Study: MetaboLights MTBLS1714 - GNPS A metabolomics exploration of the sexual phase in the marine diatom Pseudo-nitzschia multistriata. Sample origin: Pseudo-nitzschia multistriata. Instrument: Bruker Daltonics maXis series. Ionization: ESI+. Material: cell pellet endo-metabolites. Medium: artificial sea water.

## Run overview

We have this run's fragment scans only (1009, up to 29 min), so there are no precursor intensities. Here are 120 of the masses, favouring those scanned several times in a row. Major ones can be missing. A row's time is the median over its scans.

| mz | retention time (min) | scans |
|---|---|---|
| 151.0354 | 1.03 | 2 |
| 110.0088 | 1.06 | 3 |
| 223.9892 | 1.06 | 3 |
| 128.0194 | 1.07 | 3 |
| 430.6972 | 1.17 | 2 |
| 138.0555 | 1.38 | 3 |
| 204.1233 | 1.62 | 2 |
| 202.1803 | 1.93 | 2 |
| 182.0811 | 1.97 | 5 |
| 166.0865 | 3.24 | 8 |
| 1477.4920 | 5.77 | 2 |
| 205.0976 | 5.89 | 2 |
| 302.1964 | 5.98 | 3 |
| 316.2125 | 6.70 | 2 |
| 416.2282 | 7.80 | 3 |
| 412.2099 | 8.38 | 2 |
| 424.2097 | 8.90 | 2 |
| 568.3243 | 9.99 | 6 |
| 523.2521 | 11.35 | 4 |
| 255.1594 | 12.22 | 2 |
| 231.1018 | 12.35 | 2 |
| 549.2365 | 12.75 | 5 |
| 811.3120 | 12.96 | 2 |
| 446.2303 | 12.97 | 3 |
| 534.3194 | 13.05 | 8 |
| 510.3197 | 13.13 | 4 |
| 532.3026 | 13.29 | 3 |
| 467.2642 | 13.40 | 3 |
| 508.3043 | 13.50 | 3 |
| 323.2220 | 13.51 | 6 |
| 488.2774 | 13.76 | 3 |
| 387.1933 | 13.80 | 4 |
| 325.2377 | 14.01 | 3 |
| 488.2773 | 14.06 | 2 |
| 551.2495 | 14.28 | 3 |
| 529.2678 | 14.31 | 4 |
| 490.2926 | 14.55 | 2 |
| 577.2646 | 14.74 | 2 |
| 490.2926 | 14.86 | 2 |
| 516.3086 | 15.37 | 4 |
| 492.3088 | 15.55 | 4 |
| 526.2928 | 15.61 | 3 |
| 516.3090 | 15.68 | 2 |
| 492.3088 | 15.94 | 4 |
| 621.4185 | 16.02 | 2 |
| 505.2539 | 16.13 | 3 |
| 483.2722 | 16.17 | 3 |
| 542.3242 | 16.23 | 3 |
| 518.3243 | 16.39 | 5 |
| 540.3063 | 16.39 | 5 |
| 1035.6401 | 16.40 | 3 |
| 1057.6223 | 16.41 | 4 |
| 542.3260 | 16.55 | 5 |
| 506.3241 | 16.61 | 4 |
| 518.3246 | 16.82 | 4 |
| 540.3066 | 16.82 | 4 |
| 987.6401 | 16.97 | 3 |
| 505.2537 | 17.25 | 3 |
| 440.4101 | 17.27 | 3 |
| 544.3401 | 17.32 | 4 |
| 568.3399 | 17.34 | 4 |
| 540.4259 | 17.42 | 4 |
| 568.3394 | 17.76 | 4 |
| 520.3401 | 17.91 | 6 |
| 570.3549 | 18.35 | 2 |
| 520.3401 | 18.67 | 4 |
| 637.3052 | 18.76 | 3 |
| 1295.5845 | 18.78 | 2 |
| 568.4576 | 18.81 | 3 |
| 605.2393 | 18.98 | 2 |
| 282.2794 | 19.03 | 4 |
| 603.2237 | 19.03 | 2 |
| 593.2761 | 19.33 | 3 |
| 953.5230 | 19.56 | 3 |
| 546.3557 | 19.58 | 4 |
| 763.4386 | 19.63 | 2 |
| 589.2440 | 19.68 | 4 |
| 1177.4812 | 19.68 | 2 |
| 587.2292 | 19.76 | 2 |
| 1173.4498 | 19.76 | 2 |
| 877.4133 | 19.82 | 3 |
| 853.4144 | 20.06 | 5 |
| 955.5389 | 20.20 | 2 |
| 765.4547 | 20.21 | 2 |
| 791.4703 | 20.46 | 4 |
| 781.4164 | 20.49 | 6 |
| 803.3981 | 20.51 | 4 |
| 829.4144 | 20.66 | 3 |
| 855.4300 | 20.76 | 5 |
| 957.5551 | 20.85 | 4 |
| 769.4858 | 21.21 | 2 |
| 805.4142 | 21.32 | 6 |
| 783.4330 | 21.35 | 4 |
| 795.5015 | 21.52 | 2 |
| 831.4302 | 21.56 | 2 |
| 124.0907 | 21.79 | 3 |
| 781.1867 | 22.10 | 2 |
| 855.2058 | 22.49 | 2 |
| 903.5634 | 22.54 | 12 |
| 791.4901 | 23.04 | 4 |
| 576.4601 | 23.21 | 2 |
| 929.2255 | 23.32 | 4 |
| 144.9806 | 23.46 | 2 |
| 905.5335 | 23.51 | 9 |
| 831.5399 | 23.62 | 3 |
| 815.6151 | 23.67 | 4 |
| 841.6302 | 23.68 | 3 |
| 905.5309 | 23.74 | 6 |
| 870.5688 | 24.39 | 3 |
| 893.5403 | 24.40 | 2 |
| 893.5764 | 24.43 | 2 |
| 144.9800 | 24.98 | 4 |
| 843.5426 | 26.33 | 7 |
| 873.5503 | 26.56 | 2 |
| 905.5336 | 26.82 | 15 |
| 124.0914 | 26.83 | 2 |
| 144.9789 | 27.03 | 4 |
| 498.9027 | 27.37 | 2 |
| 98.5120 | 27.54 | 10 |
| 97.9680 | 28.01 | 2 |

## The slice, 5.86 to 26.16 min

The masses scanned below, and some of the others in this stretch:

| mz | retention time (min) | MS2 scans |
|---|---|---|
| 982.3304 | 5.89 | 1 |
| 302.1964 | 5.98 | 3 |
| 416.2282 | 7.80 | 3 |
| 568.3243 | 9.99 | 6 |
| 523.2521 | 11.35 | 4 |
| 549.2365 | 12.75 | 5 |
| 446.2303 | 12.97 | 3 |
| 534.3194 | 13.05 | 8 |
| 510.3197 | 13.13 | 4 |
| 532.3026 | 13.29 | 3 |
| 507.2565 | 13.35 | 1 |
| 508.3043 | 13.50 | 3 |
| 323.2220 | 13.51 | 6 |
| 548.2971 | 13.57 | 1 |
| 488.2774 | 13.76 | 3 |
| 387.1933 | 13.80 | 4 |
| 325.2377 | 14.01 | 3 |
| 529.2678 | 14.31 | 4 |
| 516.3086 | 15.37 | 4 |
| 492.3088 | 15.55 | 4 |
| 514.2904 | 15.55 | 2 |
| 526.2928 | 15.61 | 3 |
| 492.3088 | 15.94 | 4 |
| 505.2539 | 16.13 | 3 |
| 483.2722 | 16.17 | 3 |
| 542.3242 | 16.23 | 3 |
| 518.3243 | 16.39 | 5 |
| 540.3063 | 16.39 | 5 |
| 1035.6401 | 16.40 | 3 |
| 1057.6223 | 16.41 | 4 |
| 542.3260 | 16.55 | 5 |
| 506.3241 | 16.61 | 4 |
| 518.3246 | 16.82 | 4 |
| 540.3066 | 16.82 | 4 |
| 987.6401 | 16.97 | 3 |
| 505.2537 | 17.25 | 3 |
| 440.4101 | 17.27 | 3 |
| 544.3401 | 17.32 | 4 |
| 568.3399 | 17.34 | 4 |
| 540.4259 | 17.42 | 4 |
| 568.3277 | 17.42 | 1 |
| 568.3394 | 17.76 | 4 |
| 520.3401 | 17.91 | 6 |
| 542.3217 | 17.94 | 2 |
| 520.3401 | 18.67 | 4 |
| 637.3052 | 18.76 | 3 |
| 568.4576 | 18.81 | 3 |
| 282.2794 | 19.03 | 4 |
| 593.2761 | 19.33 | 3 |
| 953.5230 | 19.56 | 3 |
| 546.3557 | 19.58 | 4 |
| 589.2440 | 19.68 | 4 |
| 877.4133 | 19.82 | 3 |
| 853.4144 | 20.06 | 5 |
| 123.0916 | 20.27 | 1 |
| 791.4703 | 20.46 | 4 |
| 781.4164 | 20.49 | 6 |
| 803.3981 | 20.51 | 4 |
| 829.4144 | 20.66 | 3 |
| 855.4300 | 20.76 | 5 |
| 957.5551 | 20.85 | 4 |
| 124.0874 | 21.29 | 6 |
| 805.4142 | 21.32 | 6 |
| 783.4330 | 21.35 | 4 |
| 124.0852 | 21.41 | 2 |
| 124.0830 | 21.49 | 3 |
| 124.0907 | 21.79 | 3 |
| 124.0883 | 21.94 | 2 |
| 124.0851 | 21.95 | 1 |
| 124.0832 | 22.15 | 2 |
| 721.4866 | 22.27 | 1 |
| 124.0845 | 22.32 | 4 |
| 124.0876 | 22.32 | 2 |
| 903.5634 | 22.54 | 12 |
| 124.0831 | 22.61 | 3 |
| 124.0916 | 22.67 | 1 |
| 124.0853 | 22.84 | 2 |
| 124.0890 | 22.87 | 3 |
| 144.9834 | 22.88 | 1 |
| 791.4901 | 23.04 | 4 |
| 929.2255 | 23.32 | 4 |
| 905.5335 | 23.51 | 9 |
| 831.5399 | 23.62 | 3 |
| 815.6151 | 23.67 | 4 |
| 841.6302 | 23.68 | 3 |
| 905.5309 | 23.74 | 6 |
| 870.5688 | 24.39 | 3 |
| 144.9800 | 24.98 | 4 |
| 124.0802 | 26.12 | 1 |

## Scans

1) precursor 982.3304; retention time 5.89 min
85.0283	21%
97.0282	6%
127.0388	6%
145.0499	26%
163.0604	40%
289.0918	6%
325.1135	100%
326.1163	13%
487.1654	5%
Small ions: 163.0604 C6H11O5+, 85.0283 C4H5O2+. Possible markers: 163.0604 (hexose oxonium).

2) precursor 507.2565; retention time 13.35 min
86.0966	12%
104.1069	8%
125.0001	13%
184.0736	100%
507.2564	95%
Small ions: 104.1069 C5H14NO+, 86.0966 C5H12N+.

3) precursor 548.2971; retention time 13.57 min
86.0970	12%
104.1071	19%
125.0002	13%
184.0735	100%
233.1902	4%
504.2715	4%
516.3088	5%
Ion formula probably C24H48NNaO9P+. Another ion of the same compound would help confirm this. Estimated probability 0.87.
Peak formulas, by exact mass: 233.1902 C16H25O+; 104.1071 C5H14NO+; 86.0970 C5H12N+

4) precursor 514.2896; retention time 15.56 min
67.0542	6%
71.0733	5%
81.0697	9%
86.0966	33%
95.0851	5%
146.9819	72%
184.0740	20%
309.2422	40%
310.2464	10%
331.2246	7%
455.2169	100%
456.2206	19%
[M+Na]+ of LPC 16:2, C24H46NO7P. Estimated probability 0.94.
Peak formulas, by exact mass: 455.2169 C21H37NaO7P+ loss of C3H9N; 331.2246 C19H32NaO3+; 309.2422 C19H33O3+; 146.9819 C2H5NaO4P+; 95.0851 C7H11+; 86.0966 C5H12N+; 81.0697 C6H9+; 67.0542 C5H7+

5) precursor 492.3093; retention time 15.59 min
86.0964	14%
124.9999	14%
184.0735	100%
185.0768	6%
Elutes with scan 4, and together they fit one molecule, C24H46NO7P, as [M+Na]+ there and [M+H]+ here. Lipid: LPC 16:2 (C24H46NO7P, [M+H]+).
Peak formulas, by exact mass: 184.0735 C5H15NO4P+; 124.9999 C2H6O4P+; 86.0964 C5H12N+

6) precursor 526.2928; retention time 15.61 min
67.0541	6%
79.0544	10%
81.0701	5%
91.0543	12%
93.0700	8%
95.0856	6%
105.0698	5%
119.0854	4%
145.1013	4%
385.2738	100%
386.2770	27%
Fragments are those of a lysophosphatidylethanolamine. Mass fits LPE 22:6, C27H44NO7P, as [M+H]+.
Peak formulas, by exact mass: 385.2738 C25H37O3+; 145.1013 C11H13+; 119.0854 C9H11+; 105.0698 C8H9+; 95.0856 C7H11+; 93.0700 C7H9+; 91.0543 C7H7+; 81.0701 C6H9+; 79.0544 C6H7+; 67.0541 C5H7+

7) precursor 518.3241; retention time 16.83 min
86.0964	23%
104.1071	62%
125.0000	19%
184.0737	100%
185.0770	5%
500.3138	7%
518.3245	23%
Fragments are those of a lysophosphatidylcholine. Mass fits LPC 18:3, C26H48NO7P, as [M+H]+.
Peak formulas, by exact mass: 518.3245 precursor; 500.3138 C26H47NO6P+ loss of H2O; 184.0737 C5H15NO4P+; 125.0000 C2H6O4P+; 104.1071 C5H14NO+; 86.0964 C5H12N+

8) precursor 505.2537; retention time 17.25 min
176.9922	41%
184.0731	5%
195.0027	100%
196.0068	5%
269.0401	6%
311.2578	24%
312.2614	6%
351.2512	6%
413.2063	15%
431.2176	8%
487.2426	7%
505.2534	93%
[M+Na]+ of LPG 16:1, C22H43O9P. Estimated probability 0.97.
Peak formulas, by exact mass: 505.2534 precursor; 487.2426 C22H41NaO8P+ loss of H2O; 413.2063 C19H35NaO6P+ loss of C3H8O3; 351.2512 C19H36NaO4+; 311.2578 C19H35O3+; 195.0027 C3H9NaO6P+; 176.9922 C3H7NaO5P+

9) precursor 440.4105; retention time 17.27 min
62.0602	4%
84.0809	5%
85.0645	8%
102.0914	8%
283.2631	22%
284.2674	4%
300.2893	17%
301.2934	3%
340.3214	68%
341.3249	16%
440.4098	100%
Likely formula C27H53NO3 ([M+H]+, ion C27H54NO3+). Estimated probability 0.95.
Peak formulas, by exact mass: 440.4098 precursor; 340.3214 C21H42NO2+; 300.2893 C18H38NO2+; 283.2631 C18H35O2+; 102.0914 C5H12NO+; 85.0645 C5H9O+; 84.0809 C5H10N+; 62.0602 C2H8NO+
Possible structures for C27H53NO3 [M+H]+ (probability): CCCCCCCCCCCCCCCC(=O)OCCN1C(C)(C)CC(O)CC1(C)C (in silico) 20%; other 80%

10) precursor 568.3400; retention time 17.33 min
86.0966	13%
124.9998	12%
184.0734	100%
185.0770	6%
[M+H]+ of LPC 22:6, C30H50NO7P; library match, given at the level the spectrum supports.
Peak formulas, by exact mass: 184.0734 C5H15NO4P+; 124.9998 C2H6O4P+; 86.0966 C5H12N+

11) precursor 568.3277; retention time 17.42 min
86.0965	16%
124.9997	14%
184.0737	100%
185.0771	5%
A weak lead: PC 18:1;O2, C26H50NO10P, [M+H]+. Estimated probability 0.89.
Peak formulas, by exact mass: 184.0737 C5H15NO4P+; 124.9997 C2H6O4P+; 86.0965 C5H12N+

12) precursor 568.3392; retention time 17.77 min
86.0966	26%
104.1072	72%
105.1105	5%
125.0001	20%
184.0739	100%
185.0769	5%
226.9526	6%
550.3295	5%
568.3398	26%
Level 3: LPC 22:6 | C30H50NO7P | [M+H]+.
Peak formulas, by exact mass: 568.3398 precursor; 550.3295 C30H49NO6P+ loss of H2O; 184.0739 C5H15NO4P+; 125.0001 C2H6O4P+; 104.1072 C5H14NO+; 86.0966 C5H12N+

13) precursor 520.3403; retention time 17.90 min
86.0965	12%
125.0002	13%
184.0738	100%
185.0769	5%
C26H50NO7P, seen as [M+H]+: LPC 18:2. The chain is known only by its carbons and double bonds.
Peak formulas, by exact mass: 184.0738 C5H15NO4P+; 125.0002 C2H6O4P+; 86.0965 C5H12N+

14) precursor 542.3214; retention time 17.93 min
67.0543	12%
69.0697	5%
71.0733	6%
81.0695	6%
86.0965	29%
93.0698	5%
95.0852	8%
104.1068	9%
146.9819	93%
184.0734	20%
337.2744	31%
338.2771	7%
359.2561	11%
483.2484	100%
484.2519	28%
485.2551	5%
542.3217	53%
Appears at about the same time as scan 13, and the two masses fit one molecule, C26H50NO7P, as [M+H]+ there and [M+Na]+ here. That would make the ion C26H50NNaO7P+.
Peak formulas, by exact mass: 542.3217 precursor; 483.2484 C23H41NaO7P+ loss of C3H9N; 359.2561 C21H36NaO3+; 337.2744 C21H37O3+; 146.9819 C2H5NaO4P+; 104.1068 C5H14NO+; 95.0852 C7H11+; 93.0698 C7H9+; 86.0965 C5H12N+; 81.0695 C6H9+; 69.0697 C5H9+; 67.0543 C5H7+

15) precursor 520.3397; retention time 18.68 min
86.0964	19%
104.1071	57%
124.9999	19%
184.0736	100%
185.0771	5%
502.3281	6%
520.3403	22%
[M+H]+ of LPC 18:2, C26H50NO7P (rule-based lipid annotation).
Peak formulas, by exact mass: 520.3403 precursor; 502.3281 C26H49NO6P+ loss of H2O; 184.0736 C5H15NO4P+; 124.9999 C2H6O4P+; 104.1071 C5H14NO+; 86.0964 C5H12N+

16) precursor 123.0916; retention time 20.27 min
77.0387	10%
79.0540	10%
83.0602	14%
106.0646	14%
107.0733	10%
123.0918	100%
Likely formula C7H10N2 ([M+H]+, ion C7H11N2+). Estimated probability 0.81.
Peak formulas, by exact mass: 123.0918 precursor; 107.0733 C7H9N+•; 106.0646 C7H8N+ loss of NH3; 83.0602 C4H7N2+ loss of C3H4; 79.0540 C6H7+ loss of CH4N2; 77.0387 C6H5+ loss of CH6N2
Possible structures for C7H10N2 [M+H]+ (probability): 3,4-Diaminotoluene, Cc1ccc(N)c(N)c1 9%; 2,4-Diaminotoluene, Cc1ccc(N)cc1N 4%; other 87%

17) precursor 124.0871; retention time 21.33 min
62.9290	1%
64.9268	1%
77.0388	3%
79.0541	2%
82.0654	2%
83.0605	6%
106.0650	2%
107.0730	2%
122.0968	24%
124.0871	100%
Ion formula probably C6H10N3+.

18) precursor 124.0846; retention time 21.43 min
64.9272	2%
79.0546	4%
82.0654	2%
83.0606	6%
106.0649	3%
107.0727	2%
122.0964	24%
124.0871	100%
Not annotated.

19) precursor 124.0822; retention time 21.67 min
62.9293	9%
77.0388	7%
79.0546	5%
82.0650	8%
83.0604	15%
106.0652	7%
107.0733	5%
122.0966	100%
Not annotated.

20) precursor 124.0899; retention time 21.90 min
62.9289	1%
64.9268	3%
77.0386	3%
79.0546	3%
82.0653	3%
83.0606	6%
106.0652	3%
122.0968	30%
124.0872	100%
Small ions: 79.0546 C6H7+.

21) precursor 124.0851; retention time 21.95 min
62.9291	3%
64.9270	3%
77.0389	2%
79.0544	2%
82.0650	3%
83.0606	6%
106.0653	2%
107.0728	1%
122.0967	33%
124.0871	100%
Small ions: 82.0650 C5H8N+, 79.0544 C6H7+.

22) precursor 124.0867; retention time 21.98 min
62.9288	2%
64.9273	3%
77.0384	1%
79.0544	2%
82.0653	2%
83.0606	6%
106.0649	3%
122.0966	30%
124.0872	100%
Ion formula probably C6H10N3+.

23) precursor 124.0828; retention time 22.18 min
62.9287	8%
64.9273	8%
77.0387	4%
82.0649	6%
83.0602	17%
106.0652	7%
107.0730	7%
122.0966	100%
No annotation.

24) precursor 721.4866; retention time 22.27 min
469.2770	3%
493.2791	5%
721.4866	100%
Ion formula probably C39H70NaO10+. Estimated probability 0.73.
Peak formulas, by exact mass: 721.4866 precursor; 493.2791 C25H42NaO8+; 469.2770 C23H42NaO8+

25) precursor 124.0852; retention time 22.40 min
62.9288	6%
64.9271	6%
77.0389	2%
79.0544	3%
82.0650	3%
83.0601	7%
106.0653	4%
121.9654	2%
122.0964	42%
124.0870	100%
Small ions: 83.0601 C4H7N2+, 82.0650 C5H8N+, 79.0544 C6H7+.

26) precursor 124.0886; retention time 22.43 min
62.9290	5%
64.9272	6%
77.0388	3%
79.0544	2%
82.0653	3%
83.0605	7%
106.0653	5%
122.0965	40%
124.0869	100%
Small ions: 83.0605 C4H7N2+, 82.0653 C5H8N+, 79.0544 C6H7+, 77.0388 C6H5+.

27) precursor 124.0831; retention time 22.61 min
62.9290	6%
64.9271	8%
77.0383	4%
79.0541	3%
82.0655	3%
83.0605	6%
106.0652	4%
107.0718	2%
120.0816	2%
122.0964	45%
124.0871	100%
Unassigned.

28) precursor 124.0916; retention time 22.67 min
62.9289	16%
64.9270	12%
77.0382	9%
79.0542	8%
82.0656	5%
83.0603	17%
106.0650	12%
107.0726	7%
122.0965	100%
Unknown.

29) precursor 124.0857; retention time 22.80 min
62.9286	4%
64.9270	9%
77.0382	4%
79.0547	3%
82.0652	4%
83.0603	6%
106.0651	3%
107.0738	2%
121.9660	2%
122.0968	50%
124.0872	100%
Small ions: 83.0603 C4H7N2+, 82.0652 C5H8N+, 79.0547 C6H7+, 77.0382 C6H5+.

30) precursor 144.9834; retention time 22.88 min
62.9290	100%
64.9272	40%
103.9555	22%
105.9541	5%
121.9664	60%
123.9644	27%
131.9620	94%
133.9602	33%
Likely inorganic or metal-containing ion. Estimated probability 0.80.

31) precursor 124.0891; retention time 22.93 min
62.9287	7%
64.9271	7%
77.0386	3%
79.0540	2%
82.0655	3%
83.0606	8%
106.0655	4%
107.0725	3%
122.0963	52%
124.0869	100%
Small ions: 83.0606 C4H7N2+, 82.0655 C5H8N+.

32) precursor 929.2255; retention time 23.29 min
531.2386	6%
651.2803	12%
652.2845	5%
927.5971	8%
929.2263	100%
Likely siloxane background ion. This scan alone may not settle the call. Estimated probability 0.93.

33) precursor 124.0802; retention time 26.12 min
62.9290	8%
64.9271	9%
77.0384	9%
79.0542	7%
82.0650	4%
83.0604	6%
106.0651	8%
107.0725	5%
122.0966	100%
No confident match or formula.

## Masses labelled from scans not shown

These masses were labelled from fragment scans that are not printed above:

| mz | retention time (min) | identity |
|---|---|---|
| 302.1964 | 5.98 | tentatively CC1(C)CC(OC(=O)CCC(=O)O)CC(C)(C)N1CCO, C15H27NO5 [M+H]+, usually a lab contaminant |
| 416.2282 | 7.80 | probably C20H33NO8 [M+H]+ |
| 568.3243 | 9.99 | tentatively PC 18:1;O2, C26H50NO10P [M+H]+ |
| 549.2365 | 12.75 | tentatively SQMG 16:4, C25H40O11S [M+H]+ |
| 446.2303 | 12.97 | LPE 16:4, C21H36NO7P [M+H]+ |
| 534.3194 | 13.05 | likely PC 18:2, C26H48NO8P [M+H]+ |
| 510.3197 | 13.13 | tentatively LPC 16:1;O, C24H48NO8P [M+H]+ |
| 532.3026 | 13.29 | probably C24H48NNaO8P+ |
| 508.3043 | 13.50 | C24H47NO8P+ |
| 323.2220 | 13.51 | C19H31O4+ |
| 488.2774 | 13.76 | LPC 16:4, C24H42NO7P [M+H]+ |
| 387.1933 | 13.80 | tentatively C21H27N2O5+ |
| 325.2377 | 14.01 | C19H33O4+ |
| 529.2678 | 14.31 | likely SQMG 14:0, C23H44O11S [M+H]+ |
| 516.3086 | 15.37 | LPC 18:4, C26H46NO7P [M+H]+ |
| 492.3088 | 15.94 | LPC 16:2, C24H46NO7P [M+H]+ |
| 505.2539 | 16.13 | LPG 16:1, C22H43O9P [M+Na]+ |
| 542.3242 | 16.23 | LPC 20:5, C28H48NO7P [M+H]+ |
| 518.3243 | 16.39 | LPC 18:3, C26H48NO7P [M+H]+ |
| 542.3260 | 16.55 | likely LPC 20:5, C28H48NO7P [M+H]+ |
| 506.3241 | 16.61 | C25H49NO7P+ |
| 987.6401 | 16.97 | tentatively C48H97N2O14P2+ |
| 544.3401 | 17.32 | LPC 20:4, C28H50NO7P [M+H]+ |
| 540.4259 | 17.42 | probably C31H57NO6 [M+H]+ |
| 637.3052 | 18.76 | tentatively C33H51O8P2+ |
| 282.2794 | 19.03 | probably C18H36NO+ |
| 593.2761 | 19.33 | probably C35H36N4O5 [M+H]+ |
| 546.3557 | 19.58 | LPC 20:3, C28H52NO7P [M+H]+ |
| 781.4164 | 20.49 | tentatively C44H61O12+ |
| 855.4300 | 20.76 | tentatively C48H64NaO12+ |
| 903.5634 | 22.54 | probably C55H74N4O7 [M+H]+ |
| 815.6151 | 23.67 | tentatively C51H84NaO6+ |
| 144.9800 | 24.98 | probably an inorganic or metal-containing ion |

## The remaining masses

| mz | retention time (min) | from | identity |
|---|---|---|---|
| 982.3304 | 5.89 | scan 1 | not assigned |
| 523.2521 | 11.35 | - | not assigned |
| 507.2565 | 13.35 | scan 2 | not assigned |
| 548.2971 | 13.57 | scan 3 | tentatively C24H48NNaO9P+ |
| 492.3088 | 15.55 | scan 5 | LPC 16:2, C24H46NO7P [M+H]+ |
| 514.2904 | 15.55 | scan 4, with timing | probably [M+Na]+ of the molecule that gives 492.3088 (LPC 16:2) |
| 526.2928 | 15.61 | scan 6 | LPE 22:6, C27H44NO7P [M+H]+ |
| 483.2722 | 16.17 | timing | probably [M+H]+ of the molecule that gives 505.2539 (LPG 16:1) |
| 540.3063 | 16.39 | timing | probably [M+Na]+ of the molecule that gives 518.3243 (LPC 18:3) |
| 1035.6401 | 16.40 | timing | probably [2M+H]+ of the molecule that gives 518.3243 (LPC 18:3) |
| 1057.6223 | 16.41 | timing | probably [2M+Na]+ of the molecule that gives 518.3243 (LPC 18:3) |
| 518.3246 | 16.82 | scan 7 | LPC 18:3, C26H48NO7P [M+H]+ |
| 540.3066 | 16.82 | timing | probably [M+Na]+ of the molecule that gives 518.3246 (LPC 18:3) |
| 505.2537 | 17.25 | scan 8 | LPG 16:1, C22H43O9P [M+Na]+ |
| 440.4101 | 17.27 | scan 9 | probably C27H53NO3 [M+H]+ |
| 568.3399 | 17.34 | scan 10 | putatively LPC 22:6, C30H50NO7P [M+H]+ |
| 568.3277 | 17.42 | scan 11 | tentatively PC 18:1;O2, C26H50NO10P [M+H]+ |
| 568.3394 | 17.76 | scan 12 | LPC 22:6, C30H50NO7P [M+H]+ |
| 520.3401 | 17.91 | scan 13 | putatively LPC 18:2, C26H50NO7P [M+H]+ |
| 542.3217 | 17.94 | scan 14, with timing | probably [M+Na]+ of the molecule that gives 520.3401 (putatively LPC 18:2) |
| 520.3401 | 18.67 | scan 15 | LPC 18:2, C26H50NO7P [M+H]+ |
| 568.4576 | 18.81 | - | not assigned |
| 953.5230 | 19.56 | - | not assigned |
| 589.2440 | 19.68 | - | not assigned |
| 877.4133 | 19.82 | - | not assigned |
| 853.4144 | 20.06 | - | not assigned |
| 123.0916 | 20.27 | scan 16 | probably C7H10N2 [M+H]+ |
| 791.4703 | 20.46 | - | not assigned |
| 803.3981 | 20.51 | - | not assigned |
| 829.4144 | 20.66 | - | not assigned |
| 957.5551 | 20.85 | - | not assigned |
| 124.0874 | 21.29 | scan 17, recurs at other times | tentatively C6H10N3+ (perhaps background, or a peak's tail) |
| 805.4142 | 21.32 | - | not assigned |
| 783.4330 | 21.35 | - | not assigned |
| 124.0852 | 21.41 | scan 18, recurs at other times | not assigned (perhaps background, or a peak's tail) |
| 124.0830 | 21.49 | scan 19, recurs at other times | not assigned (perhaps background, or a peak's tail) |
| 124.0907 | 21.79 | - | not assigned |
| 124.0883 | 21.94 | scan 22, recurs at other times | tentatively C6H10N3+ (perhaps background, or a peak's tail) |
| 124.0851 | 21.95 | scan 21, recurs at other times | not assigned (perhaps background, or a peak's tail) |
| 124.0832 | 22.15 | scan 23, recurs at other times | not assigned (perhaps background, or a peak's tail) |
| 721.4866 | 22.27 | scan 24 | tentatively C39H70NaO10+ |
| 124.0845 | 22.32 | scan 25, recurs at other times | not assigned (perhaps background, or a peak's tail) |
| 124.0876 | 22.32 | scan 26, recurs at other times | not assigned (perhaps background, or a peak's tail) |
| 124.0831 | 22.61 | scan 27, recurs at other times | not assigned (perhaps background, or a peak's tail) |
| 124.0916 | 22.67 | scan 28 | not assigned |
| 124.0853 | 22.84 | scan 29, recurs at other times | not assigned (perhaps background, or a peak's tail) |
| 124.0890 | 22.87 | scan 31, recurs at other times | not assigned (perhaps background, or a peak's tail) |
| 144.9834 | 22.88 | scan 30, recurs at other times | probably an inorganic or metal-containing ion (perhaps background, or a peak's tail) |
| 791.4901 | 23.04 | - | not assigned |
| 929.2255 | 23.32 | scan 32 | probably a siloxane background ion |
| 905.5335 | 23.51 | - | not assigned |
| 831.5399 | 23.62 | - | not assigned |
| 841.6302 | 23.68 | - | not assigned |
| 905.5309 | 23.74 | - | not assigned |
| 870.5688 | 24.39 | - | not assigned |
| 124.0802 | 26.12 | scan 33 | not assigned |

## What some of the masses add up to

- At 15.55 min, 2 masses probably come from one molecule, LPC 16:2 (C24H46NO7P): 492.3088 [M+H]+ and 514.2904 [M+Na]+.
- At 16.13 min, 2 masses probably come from one molecule, LPG 16:1 (C22H43O9P): 505.2539 [M+Na]+ and 483.2722 [M+H]+.
- At 16.39 min, 4 masses probably come from one molecule, LPC 18:3 (C26H48NO7P): 518.3243 [M+H]+, 540.3063 [M+Na]+, 1035.6401 [2M+H]+ and 1057.6223 [2M+Na]+.
- At 16.82 min, 2 masses probably come from one molecule, LPC 18:3 (C26H48NO7P): 518.3246 [M+H]+ and 540.3066 [M+Na]+.
- At 17.91 min, 2 masses probably come from one molecule, putatively LPC 18:2 (C26H50NO7P): 520.3401 [M+H]+ and 542.3217 [M+Na]+.